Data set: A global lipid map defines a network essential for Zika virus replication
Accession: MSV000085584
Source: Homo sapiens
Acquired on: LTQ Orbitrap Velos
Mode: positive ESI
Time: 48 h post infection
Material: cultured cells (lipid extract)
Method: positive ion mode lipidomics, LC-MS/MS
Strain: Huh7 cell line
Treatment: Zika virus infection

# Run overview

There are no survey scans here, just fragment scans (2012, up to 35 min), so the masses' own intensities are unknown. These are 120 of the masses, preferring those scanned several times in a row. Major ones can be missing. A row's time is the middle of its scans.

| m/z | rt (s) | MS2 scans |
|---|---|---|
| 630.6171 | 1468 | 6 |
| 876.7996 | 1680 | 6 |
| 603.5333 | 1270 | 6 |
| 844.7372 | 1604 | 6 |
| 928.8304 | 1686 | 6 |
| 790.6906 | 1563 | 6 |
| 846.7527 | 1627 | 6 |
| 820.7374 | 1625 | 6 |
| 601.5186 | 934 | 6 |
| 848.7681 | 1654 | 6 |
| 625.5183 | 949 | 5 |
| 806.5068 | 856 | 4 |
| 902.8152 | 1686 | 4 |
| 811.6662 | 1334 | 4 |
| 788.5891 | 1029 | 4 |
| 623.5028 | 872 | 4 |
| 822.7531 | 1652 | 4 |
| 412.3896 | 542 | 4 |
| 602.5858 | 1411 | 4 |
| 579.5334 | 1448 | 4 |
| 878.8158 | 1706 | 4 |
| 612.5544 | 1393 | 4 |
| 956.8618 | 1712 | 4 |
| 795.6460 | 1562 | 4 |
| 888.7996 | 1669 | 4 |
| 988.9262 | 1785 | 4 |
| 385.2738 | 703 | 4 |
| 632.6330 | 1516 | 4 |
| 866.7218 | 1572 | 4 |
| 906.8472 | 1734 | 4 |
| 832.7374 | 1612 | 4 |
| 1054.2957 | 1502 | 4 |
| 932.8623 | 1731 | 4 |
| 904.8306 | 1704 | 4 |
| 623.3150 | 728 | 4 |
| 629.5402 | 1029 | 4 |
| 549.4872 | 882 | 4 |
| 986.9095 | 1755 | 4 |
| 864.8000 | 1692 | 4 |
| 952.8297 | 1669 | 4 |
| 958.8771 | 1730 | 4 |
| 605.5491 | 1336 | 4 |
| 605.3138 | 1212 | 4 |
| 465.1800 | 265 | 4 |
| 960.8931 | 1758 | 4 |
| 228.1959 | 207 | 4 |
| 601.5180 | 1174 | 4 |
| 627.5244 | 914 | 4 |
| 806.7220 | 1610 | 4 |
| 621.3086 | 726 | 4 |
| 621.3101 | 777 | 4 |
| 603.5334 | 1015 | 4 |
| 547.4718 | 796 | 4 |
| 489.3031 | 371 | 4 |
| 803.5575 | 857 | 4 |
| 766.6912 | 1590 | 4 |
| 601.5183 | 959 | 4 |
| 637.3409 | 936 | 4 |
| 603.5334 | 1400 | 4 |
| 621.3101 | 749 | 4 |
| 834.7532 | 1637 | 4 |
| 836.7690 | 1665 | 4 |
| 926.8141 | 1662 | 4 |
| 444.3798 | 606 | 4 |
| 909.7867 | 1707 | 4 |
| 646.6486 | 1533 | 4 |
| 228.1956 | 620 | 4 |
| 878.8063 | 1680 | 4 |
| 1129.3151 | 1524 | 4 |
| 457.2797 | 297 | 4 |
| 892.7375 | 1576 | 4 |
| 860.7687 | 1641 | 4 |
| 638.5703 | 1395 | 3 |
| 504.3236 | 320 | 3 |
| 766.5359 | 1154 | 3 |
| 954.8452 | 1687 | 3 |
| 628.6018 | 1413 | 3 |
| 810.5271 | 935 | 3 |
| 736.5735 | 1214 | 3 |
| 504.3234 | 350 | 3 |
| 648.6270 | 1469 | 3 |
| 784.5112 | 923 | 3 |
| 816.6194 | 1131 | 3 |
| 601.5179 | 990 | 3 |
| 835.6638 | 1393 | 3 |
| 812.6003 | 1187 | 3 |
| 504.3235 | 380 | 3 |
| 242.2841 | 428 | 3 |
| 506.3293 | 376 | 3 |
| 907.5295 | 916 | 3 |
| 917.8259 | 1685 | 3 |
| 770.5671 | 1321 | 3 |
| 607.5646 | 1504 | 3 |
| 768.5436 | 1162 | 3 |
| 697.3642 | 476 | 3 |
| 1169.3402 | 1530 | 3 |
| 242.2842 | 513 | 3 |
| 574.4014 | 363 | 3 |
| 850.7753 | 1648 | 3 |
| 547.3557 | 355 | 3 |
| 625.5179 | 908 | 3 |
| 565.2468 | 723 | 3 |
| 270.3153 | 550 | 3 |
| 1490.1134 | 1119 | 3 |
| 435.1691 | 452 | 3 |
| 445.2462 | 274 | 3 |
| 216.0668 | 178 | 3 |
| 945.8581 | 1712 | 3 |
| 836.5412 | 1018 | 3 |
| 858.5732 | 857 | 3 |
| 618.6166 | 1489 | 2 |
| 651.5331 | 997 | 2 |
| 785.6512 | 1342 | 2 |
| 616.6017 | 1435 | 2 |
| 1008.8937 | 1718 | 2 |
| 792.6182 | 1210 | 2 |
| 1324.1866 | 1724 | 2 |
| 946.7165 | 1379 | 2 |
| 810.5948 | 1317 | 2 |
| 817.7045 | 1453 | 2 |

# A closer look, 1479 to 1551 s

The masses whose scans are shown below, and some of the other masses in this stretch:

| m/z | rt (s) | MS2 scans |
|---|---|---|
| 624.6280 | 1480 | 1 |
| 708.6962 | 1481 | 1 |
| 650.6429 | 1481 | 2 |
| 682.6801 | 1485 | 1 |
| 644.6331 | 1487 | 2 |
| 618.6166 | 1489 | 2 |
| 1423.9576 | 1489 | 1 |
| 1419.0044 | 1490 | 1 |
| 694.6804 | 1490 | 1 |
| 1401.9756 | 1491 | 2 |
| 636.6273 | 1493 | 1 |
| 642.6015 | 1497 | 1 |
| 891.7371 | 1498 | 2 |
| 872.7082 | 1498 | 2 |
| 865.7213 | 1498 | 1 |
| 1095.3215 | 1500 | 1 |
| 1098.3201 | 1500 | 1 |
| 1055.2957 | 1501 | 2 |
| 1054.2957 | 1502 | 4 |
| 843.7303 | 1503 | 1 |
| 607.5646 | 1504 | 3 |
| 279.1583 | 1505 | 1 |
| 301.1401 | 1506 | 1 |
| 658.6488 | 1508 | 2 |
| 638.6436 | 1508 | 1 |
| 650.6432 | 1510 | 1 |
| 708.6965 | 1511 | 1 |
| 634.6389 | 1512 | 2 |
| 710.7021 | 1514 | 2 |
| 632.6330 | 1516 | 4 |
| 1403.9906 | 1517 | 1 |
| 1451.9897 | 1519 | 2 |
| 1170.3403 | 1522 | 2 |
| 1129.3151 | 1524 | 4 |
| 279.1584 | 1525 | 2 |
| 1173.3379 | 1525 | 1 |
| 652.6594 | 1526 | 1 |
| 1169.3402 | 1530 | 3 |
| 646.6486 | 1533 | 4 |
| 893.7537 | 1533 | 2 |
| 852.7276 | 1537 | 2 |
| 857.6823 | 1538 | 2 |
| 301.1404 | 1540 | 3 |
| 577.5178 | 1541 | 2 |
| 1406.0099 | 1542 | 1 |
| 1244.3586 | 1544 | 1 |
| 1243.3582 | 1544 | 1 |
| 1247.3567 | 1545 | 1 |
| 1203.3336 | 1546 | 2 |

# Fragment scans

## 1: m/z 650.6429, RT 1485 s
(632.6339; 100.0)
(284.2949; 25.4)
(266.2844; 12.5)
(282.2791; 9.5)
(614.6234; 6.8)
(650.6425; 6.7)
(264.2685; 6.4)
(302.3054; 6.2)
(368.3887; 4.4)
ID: A weak lead: Cer 42:1;O2, C42H83NO3, [M+H]+. Estimated probability 0.66.
Peak assignments:
m/z 650.6425 C42H84NO3+ (precursor)
m/z 632.6339 C42H82NO2+ (loss of H2O)
m/z 614.6234 C42H80NO+ (loss of 2 H2O)
m/z 368.3887 C24H50NO+
m/z 302.3054 C18H40NO2+
m/z 284.2949 C18H38NO+
m/z 282.2791 C18H36NO+
m/z 266.2844 C18H36N+
m/z 264.2685 C18H34N+

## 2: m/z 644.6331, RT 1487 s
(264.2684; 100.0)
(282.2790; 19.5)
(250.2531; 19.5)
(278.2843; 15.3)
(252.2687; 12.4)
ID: Fragments are those of a ceramide. Mass fits Cer 18:1;O2/25:1, C43H83NO3, as [M+H-H2O]+.
Peak assignments:
m/z 282.2790 C18H36NO+
m/z 278.2843 C19H36N+
m/z 264.2684 C18H34N+
m/z 252.2687 C17H34N+
m/z 250.2531 C17H32N+

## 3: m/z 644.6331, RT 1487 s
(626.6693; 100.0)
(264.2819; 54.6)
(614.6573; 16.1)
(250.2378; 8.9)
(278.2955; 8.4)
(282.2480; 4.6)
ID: The ion is C43H82NO2+. A better scan would help confirm this. Much of the strong signal is not assigned to this ion.

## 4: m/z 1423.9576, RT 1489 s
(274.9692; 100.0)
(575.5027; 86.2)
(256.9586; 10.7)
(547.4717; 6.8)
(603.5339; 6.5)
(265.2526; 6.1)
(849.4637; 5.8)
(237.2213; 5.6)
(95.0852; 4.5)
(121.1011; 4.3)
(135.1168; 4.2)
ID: A weak lead: CL 68:4, C77H142O17P2, [M+Na]+. Estimated probability 0.53.
Peak assignments:
m/z 274.9692 C3H10NaO9P2+
m/z 265.2526 C18H33O+
m/z 256.9586 C3H8NaO8P2+
m/z 237.2213 C16H29O+
m/z 135.1168 C10H15+
m/z 121.1011 C9H13+
m/z 95.0852 C7H11+

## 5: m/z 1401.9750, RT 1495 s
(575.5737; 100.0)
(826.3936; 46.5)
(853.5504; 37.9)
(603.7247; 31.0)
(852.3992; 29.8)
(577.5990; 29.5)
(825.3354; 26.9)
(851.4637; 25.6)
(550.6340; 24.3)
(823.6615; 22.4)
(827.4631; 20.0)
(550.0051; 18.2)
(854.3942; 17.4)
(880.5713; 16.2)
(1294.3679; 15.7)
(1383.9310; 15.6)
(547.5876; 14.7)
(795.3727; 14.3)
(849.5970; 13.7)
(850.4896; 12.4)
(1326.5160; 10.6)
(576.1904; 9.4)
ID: Comes out with scan 4, and the two masses fit one molecule, C77H142O17P2, as [M+Na]+ there and [M+H]+ here. So this ion is probably C77H143O17P2+.

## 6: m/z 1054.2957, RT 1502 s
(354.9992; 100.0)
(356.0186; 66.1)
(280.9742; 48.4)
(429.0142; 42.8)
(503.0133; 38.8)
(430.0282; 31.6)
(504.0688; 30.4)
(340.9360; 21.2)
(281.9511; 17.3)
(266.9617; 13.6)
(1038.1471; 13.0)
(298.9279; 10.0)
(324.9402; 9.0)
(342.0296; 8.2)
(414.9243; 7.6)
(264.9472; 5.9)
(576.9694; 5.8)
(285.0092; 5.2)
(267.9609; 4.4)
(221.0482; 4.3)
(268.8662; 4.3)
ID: Likely siloxane background ion. A better scan would help confirm this. Estimated probability 0.93.

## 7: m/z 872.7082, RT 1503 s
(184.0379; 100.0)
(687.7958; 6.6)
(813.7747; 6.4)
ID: The ion is C50H99NO8P+. A better scan would help confirm this.

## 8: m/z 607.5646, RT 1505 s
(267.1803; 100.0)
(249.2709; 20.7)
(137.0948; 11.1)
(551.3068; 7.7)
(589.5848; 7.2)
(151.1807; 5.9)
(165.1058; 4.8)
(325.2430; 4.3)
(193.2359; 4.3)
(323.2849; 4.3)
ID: The ion is C39H75O4+. A better scan would help confirm this.

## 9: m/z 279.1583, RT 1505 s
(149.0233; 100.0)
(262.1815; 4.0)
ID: C16H23O4+; most likely C16H22O4 as [M+H]+. No structure assigned. Estimated probability 0.77.
Peak assignments:
m/z 149.0233 C8H5O3+
Structure candidates for C16H22O4 [M+H]+, most likely first:
0.27 Dibutyl phthalate, CCCCOC(=O)c1ccccc1C(=O)OCCCC
0.07 Diisobutyl phthalate, CC(C)COC(=O)c1ccccc1C(=O)OCC(C)C
0.07 Octyl hydrogen phthalate, CCCCCCCCOC(=O)c1ccccc1C(=O)O
0.59 other

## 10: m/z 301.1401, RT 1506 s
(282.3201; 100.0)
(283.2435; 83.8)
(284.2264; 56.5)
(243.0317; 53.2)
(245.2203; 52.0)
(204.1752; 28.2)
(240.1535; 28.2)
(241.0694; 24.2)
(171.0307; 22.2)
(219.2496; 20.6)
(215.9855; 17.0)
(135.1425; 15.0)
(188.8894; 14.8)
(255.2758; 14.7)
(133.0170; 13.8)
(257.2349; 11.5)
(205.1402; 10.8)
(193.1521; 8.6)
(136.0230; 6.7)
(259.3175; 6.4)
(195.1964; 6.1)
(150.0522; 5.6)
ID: Ion formula probably C16H22NaO4+. A better scan would help confirm this.

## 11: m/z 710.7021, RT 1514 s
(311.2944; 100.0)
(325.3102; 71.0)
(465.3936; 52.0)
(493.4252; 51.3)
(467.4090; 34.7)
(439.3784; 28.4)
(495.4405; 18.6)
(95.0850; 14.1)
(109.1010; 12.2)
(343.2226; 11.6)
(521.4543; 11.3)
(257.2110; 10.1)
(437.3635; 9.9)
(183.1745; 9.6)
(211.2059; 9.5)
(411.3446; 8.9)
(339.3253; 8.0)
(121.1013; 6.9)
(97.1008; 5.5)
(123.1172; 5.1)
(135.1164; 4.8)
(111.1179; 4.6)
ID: By mass alone: 123.1172 C9H15+, 121.1013 C9H13+, 109.1010 C8H13+, 97.1008 C7H13+, 95.0850 C7H11+.

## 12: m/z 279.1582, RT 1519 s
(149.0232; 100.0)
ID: C16H23O4+; most likely C16H22O4 as [M+H]+. No structure assigned. Estimated probability 0.77. Likely class: Benzene and substituted derivatives.
Peak assignments:
m/z 149.0232 C8H5O3+
Structure candidates for C16H22O4 [M+H]+, most likely first:
0.27 Dibutyl phthalate, CCCCOC(=O)c1ccccc1C(=O)OCCCC
0.06 Octyl hydrogen phthalate, CCCCCCCCOC(=O)c1ccccc1C(=O)O
0.06 Diisobutyl phthalate, CC(C)COC(=O)c1ccccc1C(=O)OCC(C)C
0.61 other

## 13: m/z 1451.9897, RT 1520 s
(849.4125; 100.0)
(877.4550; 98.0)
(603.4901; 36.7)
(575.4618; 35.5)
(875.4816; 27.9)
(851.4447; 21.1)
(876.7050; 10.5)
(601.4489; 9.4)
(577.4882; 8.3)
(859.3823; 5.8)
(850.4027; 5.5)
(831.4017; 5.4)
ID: Ion formula probably C79H146NaO17P2+. A better scan would help confirm this. Much of the strong signal is not assigned to this ion.

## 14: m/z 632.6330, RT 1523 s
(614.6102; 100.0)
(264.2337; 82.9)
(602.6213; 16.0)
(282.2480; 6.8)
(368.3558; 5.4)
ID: The ion is C42H82NO2+. A better scan would help confirm this. Much of the strong signal is not assigned to this ion.

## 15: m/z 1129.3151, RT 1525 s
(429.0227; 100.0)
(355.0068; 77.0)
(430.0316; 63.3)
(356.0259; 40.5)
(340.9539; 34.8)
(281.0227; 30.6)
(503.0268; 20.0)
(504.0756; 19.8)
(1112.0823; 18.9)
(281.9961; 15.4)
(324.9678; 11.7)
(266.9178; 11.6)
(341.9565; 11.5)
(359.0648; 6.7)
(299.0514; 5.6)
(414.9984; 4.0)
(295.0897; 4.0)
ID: Likely siloxane background ion. A better scan would help confirm this. Estimated probability 0.93.

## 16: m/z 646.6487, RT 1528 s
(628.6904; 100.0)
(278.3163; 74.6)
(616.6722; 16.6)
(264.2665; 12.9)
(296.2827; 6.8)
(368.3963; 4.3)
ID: The ion is C43H84NO2+. A better scan would help confirm this. Much of the strong signal is not assigned to this ion.

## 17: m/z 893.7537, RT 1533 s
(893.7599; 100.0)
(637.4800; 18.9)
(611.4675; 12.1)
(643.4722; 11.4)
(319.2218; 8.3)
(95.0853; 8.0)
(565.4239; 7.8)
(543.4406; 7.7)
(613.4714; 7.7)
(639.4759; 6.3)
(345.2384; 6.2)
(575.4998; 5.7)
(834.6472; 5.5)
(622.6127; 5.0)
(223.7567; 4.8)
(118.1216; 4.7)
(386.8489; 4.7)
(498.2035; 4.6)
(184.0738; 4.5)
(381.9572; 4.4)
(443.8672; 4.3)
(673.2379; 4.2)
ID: Ion formula probably C53H101N2O8+. This ion alone may not settle the call.

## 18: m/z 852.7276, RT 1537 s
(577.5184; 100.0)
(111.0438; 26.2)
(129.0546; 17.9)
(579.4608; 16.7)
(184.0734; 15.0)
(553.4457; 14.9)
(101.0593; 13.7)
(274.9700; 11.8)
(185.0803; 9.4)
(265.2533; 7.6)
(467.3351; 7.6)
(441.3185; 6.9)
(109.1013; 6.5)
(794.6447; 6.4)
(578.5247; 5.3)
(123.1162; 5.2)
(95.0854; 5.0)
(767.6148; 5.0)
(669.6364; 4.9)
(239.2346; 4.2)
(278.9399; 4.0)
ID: Ion formula probably C51H98NO8+.
Peak assignments:
m/z 669.6364 C42H85O5+
m/z 579.4608 C35H63O6+
m/z 577.5184 C37H69O4+
m/z 553.4457 C33H61O6+
m/z 467.3351 C27H47O6+
m/z 265.2533 C18H33O+
m/z 185.0803 C9H13O4+
m/z 129.0546 C6H9O3+
m/z 123.1162 C9H15+
m/z 111.0438 C6H7O2+
m/z 109.1013 C8H13+
m/z 101.0593 C5H9O2+
m/z 95.0854 C7H11+

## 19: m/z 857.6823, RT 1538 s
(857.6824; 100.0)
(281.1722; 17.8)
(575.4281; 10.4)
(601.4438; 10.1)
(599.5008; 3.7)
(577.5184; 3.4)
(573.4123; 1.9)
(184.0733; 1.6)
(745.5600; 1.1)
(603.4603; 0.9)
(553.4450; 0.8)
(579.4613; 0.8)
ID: C51H94NaO8+; most likely C51H94O8 as [M+Na]+. No structure assigned. Estimated probability 0.97.
Peak assignments:
m/z 857.6824 C51H94NaO8+ (precursor)
m/z 745.5600 C43H78NaO8+
m/z 601.4438 C35H62NaO6+
m/z 573.4123 C33H58NaO6+
m/z 281.1722 C14H26NaO4+

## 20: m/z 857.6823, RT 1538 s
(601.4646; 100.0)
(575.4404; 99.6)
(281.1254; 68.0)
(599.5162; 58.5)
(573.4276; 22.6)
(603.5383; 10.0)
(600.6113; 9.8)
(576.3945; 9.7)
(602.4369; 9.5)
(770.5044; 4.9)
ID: The ion is C51H94NaO8+. A better scan would help confirm this.

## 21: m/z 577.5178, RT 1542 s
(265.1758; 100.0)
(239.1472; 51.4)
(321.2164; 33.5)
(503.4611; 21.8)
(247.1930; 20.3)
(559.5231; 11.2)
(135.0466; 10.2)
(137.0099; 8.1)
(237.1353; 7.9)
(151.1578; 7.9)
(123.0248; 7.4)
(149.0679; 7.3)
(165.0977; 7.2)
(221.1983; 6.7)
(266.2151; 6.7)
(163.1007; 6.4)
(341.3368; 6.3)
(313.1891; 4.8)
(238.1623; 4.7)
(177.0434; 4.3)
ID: Ion formula probably C37H69O4+. A better scan would help confirm this.

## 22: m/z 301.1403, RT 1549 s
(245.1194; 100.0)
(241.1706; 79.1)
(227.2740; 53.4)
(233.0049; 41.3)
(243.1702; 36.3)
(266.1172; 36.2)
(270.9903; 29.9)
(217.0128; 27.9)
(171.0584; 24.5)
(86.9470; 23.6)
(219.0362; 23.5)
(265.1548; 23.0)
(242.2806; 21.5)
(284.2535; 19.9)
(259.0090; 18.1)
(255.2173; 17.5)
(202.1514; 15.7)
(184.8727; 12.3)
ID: Ion formula probably C16H22NaO4+. A better scan would help confirm this.

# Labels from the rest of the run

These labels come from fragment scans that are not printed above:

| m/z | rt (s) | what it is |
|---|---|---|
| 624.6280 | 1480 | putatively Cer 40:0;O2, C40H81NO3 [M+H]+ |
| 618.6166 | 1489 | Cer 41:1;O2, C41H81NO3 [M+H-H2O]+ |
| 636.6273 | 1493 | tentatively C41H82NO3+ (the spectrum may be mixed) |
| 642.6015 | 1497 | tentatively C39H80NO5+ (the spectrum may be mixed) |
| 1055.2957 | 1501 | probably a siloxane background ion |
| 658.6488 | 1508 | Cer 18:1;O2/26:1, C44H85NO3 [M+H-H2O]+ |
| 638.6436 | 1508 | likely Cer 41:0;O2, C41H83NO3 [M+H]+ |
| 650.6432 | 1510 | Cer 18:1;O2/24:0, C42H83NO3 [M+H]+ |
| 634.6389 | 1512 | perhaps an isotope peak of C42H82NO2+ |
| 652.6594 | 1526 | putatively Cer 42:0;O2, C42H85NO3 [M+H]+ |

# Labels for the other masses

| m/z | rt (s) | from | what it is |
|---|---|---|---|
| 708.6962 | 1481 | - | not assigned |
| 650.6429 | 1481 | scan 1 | tentatively Cer 42:1;O2, C42H83NO3 [M+H]+ |
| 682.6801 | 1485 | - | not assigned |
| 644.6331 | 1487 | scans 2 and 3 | Cer 18:1;O2/25:1, C43H83NO3 [M+H-H2O]+ |
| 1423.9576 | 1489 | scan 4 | tentatively CL 68:4, C77H142O17P2 [M+Na]+ |
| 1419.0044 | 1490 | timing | probably [M+NH4]+ of the molecule that gives 1423.9576 (tentatively CL 68:4) |
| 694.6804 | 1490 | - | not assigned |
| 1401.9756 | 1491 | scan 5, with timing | probably [M+H]+ of the molecule that gives 1423.9576 (tentatively CL 68:4) |
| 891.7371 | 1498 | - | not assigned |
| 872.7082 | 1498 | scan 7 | probably C50H99NO8P+ |
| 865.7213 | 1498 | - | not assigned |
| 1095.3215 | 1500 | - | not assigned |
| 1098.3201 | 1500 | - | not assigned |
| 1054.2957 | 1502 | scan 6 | probably a siloxane background ion |
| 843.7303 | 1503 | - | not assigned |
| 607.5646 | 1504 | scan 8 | probably C39H75O4+ |
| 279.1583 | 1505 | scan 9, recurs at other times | probably C16H22O4 [M+H]+ (perhaps background, or a peak's tail) |
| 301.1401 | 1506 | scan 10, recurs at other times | tentatively C16H22NaO4+ (perhaps background, or a peak's tail) |
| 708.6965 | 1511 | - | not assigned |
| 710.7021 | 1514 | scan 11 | not assigned |
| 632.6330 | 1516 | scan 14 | probably C42H82NO2+ (the spectrum may be mixed) |
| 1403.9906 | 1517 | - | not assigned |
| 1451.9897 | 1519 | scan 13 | tentatively C79H146NaO17P2+ (the spectrum may be mixed) |
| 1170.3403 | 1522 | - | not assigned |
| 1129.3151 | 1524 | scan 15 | probably a siloxane background ion |
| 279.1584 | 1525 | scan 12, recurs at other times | probably C16H22O4 [M+H]+ (perhaps background, or a peak's tail) |
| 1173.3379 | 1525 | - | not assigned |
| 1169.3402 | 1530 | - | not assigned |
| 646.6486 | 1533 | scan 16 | probably C43H84NO2+ (the spectrum may be mixed) |
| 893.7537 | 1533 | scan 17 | tentatively C53H101N2O8+ |
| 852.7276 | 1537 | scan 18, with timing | probably [M+NH4]+ of the molecule that gives 857.6823 (C51H94O8) |
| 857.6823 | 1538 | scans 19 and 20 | probably C51H94O8 [M+Na]+ |
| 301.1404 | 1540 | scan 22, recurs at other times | tentatively C16H22NaO4+ (perhaps background, or a peak's tail) |
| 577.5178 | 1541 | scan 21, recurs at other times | tentatively C37H69O4+ (perhaps background, or a peak's tail) |
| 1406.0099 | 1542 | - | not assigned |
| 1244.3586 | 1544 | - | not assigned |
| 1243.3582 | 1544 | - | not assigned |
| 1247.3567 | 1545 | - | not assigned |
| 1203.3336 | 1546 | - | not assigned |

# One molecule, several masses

- At 1489 s, 3 masses probably come from one molecule, tentatively CL 68:4 (C77H142O17P2): 1423.9576 [M+Na]+, 1401.9756 [M+H]+ and 1419.0044 [M+NH4]+.
- At 1538 s, 2 masses probably come from one molecule, C51H94O8: 857.6823 [M+Na]+ and 852.7276 [M+NH4]+.